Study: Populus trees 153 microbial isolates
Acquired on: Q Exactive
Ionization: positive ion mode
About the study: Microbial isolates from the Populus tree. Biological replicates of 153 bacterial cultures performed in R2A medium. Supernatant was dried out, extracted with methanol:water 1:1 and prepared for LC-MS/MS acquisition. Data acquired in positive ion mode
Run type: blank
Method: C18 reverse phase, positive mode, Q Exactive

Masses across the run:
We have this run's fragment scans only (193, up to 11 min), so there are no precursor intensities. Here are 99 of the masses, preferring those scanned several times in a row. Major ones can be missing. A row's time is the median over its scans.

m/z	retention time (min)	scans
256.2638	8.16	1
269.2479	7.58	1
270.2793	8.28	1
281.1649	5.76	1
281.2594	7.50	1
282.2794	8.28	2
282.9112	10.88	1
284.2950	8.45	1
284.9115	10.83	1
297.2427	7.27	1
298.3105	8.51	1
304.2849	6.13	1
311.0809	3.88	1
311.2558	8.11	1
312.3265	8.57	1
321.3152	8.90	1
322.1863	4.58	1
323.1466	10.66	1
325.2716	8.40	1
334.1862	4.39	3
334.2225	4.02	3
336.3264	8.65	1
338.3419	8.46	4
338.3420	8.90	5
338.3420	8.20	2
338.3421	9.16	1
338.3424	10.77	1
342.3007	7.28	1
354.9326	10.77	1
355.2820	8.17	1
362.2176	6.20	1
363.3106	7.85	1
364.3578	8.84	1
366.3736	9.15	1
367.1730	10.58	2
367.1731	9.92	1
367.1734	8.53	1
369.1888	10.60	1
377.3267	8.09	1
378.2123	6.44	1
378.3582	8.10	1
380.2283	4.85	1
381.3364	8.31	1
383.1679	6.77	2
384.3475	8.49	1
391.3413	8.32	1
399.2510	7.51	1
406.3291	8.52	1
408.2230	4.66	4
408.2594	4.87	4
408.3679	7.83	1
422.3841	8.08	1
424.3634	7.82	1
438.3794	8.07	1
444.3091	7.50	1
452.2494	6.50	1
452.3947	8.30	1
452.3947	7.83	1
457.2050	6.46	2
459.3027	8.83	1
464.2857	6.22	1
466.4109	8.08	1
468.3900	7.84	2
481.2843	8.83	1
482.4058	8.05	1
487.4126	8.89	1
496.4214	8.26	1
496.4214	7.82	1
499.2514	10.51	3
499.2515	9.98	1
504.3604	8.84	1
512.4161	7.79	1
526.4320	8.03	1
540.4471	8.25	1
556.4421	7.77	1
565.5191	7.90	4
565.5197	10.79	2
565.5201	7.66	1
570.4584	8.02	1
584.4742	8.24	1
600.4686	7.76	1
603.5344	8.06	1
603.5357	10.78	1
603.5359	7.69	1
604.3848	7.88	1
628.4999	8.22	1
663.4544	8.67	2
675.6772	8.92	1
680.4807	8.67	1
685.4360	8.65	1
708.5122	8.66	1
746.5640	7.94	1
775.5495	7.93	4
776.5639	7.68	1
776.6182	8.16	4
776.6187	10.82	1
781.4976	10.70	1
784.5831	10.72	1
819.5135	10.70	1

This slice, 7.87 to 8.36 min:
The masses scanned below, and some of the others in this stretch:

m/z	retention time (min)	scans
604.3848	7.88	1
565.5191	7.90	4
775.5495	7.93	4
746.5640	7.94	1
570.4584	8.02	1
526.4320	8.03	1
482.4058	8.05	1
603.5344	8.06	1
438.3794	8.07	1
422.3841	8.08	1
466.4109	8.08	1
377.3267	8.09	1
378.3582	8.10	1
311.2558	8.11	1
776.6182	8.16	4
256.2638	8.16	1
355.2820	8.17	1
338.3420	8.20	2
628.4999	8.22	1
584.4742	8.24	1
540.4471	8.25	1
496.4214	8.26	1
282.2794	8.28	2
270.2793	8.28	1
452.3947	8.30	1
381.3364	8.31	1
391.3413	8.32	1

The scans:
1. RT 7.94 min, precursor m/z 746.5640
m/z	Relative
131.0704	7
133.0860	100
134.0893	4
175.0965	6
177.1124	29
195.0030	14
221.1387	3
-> Assigned product ions: 177.1124 C8H17O4+, 175.0965 C8H15O4+, 133.0860 C6H13O3+, 131.0704 C6H11O3+. Tentatively CCCCCCCCCCCCCOCCOCCOCCOCCOCCOCCOCCOCCOCCOCCOCCOCCO or a related isomer (C37H76O13, [M+NH4]+). Likely class: Organooxygen compounds.
Chance of each structure for C37H76O13 [M+NH4]+:
  CCCCCCCCCCCCCOCCOCCOCCOCCOCCOCCOCCOCCOCCOCCOCCOCCO, p=0.35
  CC(C)CCCCCCCCCCOCCOCCOCCOCCOCCOCCOCCOCCOCCOCCOCCOCCO, p=0.06
  none of these, p=0.59

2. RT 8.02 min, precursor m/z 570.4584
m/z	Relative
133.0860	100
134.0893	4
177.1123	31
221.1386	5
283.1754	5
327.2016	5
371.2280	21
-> Assigned ions: 371.2280 C16H35O9+, 283.1754 C12H27O7+, 177.1123 C8H17O4+, 133.0860 C6H13O3+. Ion C29H64NO9+, likely [M+NH4]+ of C29H60O9; structure open. Likely class: Organooxygen compounds.
Chance of each structure for C29H60O9 [M+NH4]+:
  CCCCCCCCCCCC(C)OCCOCCOCCOCCOCCOCCOCCOCCO, p=0.27
  CCCCCCCCCCCCCOCCOCCOCCOCCOCCOCCOCCOCCO, p=0.18
  none of these, p=0.55

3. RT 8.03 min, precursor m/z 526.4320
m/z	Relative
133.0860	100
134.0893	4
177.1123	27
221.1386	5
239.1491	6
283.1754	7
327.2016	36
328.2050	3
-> Fragment formulas: 327.2016 C14H31O8+, 283.1754 C12H27O7+, 239.1491 C10H23O6+. Ion C27H60NO8+, likely [M+NH4]+ of C27H56O8; structure open. Likely class: Organooxygen compounds.
Chance of each structure for C27H56O8 [M+NH4]+:
  CCCCCCCCCCCCCOCCOCCOCCOCCOCCOCCOCCO, p=0.17
  CCCCCCCCCCCC(C)OCCOCCOCCOCCOCCOCCOCCO (in silico), p=0.09
  none of these, p=0.74

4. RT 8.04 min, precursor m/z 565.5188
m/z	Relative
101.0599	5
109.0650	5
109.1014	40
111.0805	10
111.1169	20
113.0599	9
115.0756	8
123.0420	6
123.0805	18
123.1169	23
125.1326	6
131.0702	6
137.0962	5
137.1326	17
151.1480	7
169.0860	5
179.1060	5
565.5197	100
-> Tentative formulas, best first: C36H69O4+ 0.85. Under C36H69O4+: peaks explained: 123.1169 C9H15+, 111.1169 C8H15+, 109.1014 C8H13+. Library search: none.

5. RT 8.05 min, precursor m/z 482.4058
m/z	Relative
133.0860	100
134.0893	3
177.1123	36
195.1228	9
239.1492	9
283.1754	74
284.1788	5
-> Fragment formulas: 283.1754 C12H27O7+, 239.1492 C10H23O6+, 195.1228 C8H19O5+. Ion C25H56NO7+, likely [M+NH4]+ of C25H52O7; structure open. Likely class: Organooxygen compounds.
Chance of each structure for C25H52O7 [M+NH4]+:
  CCCCCCCCCCCCCOCCOCCOCCOCCOCCOCCO, p=0.24
  CCCCCCCCCCCC(C)OCCOCCOCCOCCOCCOCCO (in silico), p=0.08
  none of these, p=0.68

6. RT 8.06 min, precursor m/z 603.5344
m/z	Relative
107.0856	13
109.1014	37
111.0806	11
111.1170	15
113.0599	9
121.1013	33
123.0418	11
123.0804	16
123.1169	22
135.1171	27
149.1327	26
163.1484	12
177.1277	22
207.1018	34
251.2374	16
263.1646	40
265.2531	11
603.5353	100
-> Fragments: 263.1646 C16H23O3+, 207.1018 C12H15O3+, 109.1014 C8H13+. Ion formula probably C39H71O4+.

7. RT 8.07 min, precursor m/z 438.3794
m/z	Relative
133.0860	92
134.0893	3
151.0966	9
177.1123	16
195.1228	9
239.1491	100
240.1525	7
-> Assigned ions: 239.1491 C10H23O6+, 195.1228 C8H19O5+, 151.0966 C6H15O4+. Ion C23H52NO6+, likely [M+NH4]+ of C23H48O6; structure open. Likely class: Organooxygen compounds.
Chance of each structure for C23H48O6 [M+NH4]+:
  2-[2-[2-[2-(2-tridecoxyethoxy)ethoxy]ethoxy]ethoxy]ethanol, CCCCCCCCCCCCCOCCOCCOCCOCCOCCO, p=0.13
  CCCCCCCCCCCC(C)OCCOCCOCCOCCOCCO (in silico), p=0.12
  none of these, p=0.75

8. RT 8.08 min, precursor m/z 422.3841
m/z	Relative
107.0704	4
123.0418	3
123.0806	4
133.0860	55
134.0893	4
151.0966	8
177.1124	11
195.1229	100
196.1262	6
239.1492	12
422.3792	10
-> Fragment formulas: 195.1229 C8H19O5+, 151.0966 C6H15O4+. Ion C23H52NO5+, likely [M+NH4]+ of C23H48O5; structure open. Likely class: Organooxygen compounds.
Chance of each structure for C23H48O5 [M+NH4]+:
  2-[2-[2-(2-pentadecoxyethoxy)ethoxy]ethoxy]ethanol, CCCCCCCCCCCCCCCOCCOCCOCCOCCO, p=0.48
  none of these, p=0.52

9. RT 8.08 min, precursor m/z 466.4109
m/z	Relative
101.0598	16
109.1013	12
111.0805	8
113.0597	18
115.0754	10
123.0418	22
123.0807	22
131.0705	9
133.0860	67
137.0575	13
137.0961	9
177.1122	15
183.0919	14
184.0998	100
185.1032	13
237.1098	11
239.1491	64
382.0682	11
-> Fragments with one fitting formula: 133.0860 C6H13O3+, 115.0754 C6H11O2+, 113.0597 C6H9O2+, 109.1013 C8H13+, 101.0598 C5H9O2+. Commonly read as 133.0860 (polyethylene glycol unit), though other structures fit. No confident formula. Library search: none.

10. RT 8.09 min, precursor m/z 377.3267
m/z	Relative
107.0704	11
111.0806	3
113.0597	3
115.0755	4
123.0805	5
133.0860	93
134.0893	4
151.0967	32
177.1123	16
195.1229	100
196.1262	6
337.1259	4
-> Assigned ions: 195.1229 C8H19O5+, 151.0967 C6H15O4+. Ion C21H45O5+, likely [M+H]+ of C21H44O5; structure open. Likely class: Organooxygen compounds.
Chance of each structure for C21H44O5 [M+H]+:
  2-[2-[2-(2-tridecoxyethoxy)ethoxy]ethoxy]ethanol, CCCCCCCCCCCCCOCCOCCOCCOCCO, p=0.45
  2-[2-[2-[2-(11-methyldodecoxy)ethoxy]ethoxy]ethoxy]ethanol, CC(C)CCCCCCCCCCOCCOCCOCCOCCO, p=0.06
  none of these, p=0.49

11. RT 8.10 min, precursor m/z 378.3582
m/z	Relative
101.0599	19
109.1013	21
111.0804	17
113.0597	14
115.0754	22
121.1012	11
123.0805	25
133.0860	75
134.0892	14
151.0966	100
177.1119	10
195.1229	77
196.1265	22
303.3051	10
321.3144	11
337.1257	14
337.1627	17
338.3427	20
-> Assigned ions: 151.0966 C6H15O4+, 115.0754 C6H11O2+, 109.1013 C8H13+. Tentatively 2-[2-(2-pentadecoxyethoxy)ethoxy]ethanol, CCCCCCCCCCCCCCCOCCOCCOCCO or a related isomer (C21H44O4, [M+NH4]+).

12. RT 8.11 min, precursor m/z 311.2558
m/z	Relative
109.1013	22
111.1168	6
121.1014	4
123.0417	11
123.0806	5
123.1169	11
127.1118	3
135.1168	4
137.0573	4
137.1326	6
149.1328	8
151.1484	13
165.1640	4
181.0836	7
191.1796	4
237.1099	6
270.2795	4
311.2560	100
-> Fragments with one fitting formula: 111.1168 C8H15+, 109.1013 C8H13+. No confident formula. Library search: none.

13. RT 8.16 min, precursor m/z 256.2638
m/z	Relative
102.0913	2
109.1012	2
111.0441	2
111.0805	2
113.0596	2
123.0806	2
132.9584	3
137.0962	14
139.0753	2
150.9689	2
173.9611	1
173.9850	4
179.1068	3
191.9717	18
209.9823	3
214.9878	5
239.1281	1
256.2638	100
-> Ion formula probably C16H34NO+. May be an in-source fragment.

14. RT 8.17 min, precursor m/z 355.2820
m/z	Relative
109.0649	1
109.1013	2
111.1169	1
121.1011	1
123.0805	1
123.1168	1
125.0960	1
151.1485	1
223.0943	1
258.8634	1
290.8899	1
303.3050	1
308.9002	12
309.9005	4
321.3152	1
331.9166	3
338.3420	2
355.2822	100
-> Fragments with one fitting formula: 151.1485 C11H19+, 123.1168 C9H15+, 111.1169 C8H15+, 109.1013 C8H13+, 109.0649 C7H9O+. No confident formula. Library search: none.

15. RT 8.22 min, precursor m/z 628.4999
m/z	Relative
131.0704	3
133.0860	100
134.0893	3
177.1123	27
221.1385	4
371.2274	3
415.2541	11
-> Peaks explained: 177.1123 C8H17O4+, 133.0860 C6H13O3+. Tentatively CCCCCCCCCCCCCCOCCOCCOCCOCCOCCOCCOCCOCCOCCO or a related isomer (C32H66O10, [M+NH4]+). Likely class: Organooxygen compounds.

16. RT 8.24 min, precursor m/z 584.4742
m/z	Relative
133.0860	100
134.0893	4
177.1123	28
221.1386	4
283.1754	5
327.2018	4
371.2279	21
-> Ion formula probably C30H66NO9+. Likely class: Organooxygen compounds.
Chance of each structure for C30H62O9 [M+NH4]+:
  CCCCCCCCCCCCCCOCCOCCOCCOCCOCCOCCOCCOCCO, p=0.47
  none of these, p=0.53

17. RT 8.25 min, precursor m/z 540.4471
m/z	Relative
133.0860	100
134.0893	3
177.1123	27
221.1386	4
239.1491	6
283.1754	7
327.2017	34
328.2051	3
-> Assigned ions: 327.2017 C14H31O8+, 283.1754 C12H27O7+, 239.1491 C10H23O6+. Tentatively CCCCCCCCCCCCCCOCCOCCOCCOCCOCCOCCOCCO or a related isomer (C28H58O8, [M+NH4]+). Likely class: Organooxygen compounds.

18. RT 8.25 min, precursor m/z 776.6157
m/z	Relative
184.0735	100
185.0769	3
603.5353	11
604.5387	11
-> Level 3: PC 35:0 | C43H86NO8P | [M+H]+. Sum composition; the individual chains are not resolved.

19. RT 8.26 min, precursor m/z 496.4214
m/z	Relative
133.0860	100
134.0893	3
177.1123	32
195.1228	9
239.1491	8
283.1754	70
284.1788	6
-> Ion C26H58NO7+, likely [M+NH4]+ of C26H54O7; structure open. Likely class: Organooxygen compounds.
Chance of each structure for C26H54O7 [M+NH4]+:
  3,6,9,12,15,18-Hexaoxadotriacontan-1-ol, CCCCCCCCCCCCCCOCCOCCOCCOCCOCCOCCO, p=0.43
  CCCCCCCCCCCCC(C)OCCOCCOCCOCCOCCOCCO (in silico), p=0.07
  none of these, p=0.50

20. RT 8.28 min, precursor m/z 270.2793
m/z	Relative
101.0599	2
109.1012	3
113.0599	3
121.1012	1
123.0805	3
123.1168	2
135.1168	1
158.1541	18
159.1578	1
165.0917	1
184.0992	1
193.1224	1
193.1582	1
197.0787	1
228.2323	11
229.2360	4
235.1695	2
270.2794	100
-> Precursor loses C3H6 to 228.2323. Fragment formulas: 228.2323 C14H30NO+, 158.1541 C9H20NO+, 135.1168 C10H15+, 123.1168 C9H15+, 109.1012 C8H13+. Ion C17H36NO+, likely [M+H]+ of C17H35NO; structure open.
Chance of each structure for C17H35NO [M+H]+:
  N-octylnonanamide, CCCCCCCCNC(=O)CCCCCCCC, p=0.21
  none of these, p=0.79

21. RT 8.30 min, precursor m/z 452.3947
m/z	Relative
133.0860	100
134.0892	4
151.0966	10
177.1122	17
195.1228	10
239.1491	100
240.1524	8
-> Assigned product ions: 239.1491 C10H23O6+, 195.1228 C8H19O5+, 151.0966 C6H15O4+. Ion C24H54NO6+, likely [M+NH4]+ of C24H50O6; structure open. Likely class: Organooxygen compounds.

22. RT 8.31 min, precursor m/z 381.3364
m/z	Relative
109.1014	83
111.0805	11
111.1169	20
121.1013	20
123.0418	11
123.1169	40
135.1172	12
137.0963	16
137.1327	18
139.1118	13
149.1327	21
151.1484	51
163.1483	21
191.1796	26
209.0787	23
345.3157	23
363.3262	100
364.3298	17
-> Fragments: 363.3262 C24H43O2+, 109.1014 C8H13+. Ion C24H45O3+, likely [M+H]+ of C24H44O3; structure open.

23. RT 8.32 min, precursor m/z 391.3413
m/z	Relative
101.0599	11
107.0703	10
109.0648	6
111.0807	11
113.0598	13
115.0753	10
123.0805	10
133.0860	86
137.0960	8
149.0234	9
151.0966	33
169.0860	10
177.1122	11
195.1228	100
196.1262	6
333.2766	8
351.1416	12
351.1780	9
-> Fragments: 195.1228 C8H19O5+, 151.0966 C6H15O4+. Ion C22H47O5+, likely [M+H]+ of C22H46O5; structure open. Likely class: Organooxygen compounds.

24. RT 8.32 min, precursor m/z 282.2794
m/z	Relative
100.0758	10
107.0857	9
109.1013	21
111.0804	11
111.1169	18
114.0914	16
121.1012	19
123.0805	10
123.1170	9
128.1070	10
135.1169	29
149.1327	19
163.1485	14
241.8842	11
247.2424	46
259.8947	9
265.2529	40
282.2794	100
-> Precursor loses NH3 to 265.2529, H2O + NH3 to 247.2424. Peaks explained: 265.2529 C18H33O+, 247.2424 C18H31+, 135.1169 C10H15+, 109.1013 C8H13+. A weak lead: FA 18:1 amide, C18H35NO, [M+H]+.

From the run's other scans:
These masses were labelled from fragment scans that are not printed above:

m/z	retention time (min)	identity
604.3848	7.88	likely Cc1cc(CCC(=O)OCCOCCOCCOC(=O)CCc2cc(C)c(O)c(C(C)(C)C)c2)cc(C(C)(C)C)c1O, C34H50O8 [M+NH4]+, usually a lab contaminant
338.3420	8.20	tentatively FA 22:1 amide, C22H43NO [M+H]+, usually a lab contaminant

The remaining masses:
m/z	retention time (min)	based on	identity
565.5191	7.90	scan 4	unknown
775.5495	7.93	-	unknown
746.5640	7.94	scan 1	tentatively CCCCCCCCCCCCCOCCOCCOCCOCCOCCOCCOCCOCCOCCOCCOCCOCCO or an isomer, C37H76O13 [M+NH4]+, usually a lab contaminant
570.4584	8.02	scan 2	probably C29H60O9 [M+NH4]+
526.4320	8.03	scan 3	probably C27H56O8 [M+NH4]+
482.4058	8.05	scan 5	probably C25H52O7 [M+NH4]+
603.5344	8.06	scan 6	tentatively C39H71O4+
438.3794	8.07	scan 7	probably C23H48O6 [M+NH4]+
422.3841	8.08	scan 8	probably C23H48O5 [M+NH4]+
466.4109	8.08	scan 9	unknown
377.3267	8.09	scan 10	probably C21H44O5 [M+H]+
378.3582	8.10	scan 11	tentatively 2-[2-(2-pentadecoxyethoxy)ethoxy]ethanol or an isomer, C21H44O4 [M+NH4]+, usually a lab contaminant
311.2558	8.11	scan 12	unknown
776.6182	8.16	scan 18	PC 35:0, C43H86NO8P [M+H]+
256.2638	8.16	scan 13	tentatively C16H34NO+
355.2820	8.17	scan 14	unknown
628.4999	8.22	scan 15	tentatively CCCCCCCCCCCCCCOCCOCCOCCOCCOCCOCCOCCOCCOCCO or an isomer, C32H66O10 [M+NH4]+, usually a lab contaminant
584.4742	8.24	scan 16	tentatively C30H66NO9+, in a PEG-type series, so probably a contaminant
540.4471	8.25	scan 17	tentatively CCCCCCCCCCCCCCOCCOCCOCCOCCOCCOCCOCCO or an isomer, C28H58O8 [M+NH4]+, usually a lab contaminant
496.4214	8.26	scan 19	probably C26H54O7 [M+NH4]+, in a PEG-type series, so probably a contaminant
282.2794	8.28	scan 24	tentatively FA 18:1 amide, C18H35NO [M+H]+, usually a lab contaminant
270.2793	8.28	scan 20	probably C17H35NO [M+H]+
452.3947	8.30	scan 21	probably C24H50O6 [M+NH4]+, in a PEG-type series, so probably a contaminant
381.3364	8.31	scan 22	probably C24H44O3 [M+H]+
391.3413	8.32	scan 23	probably C22H46O5 [M+H]+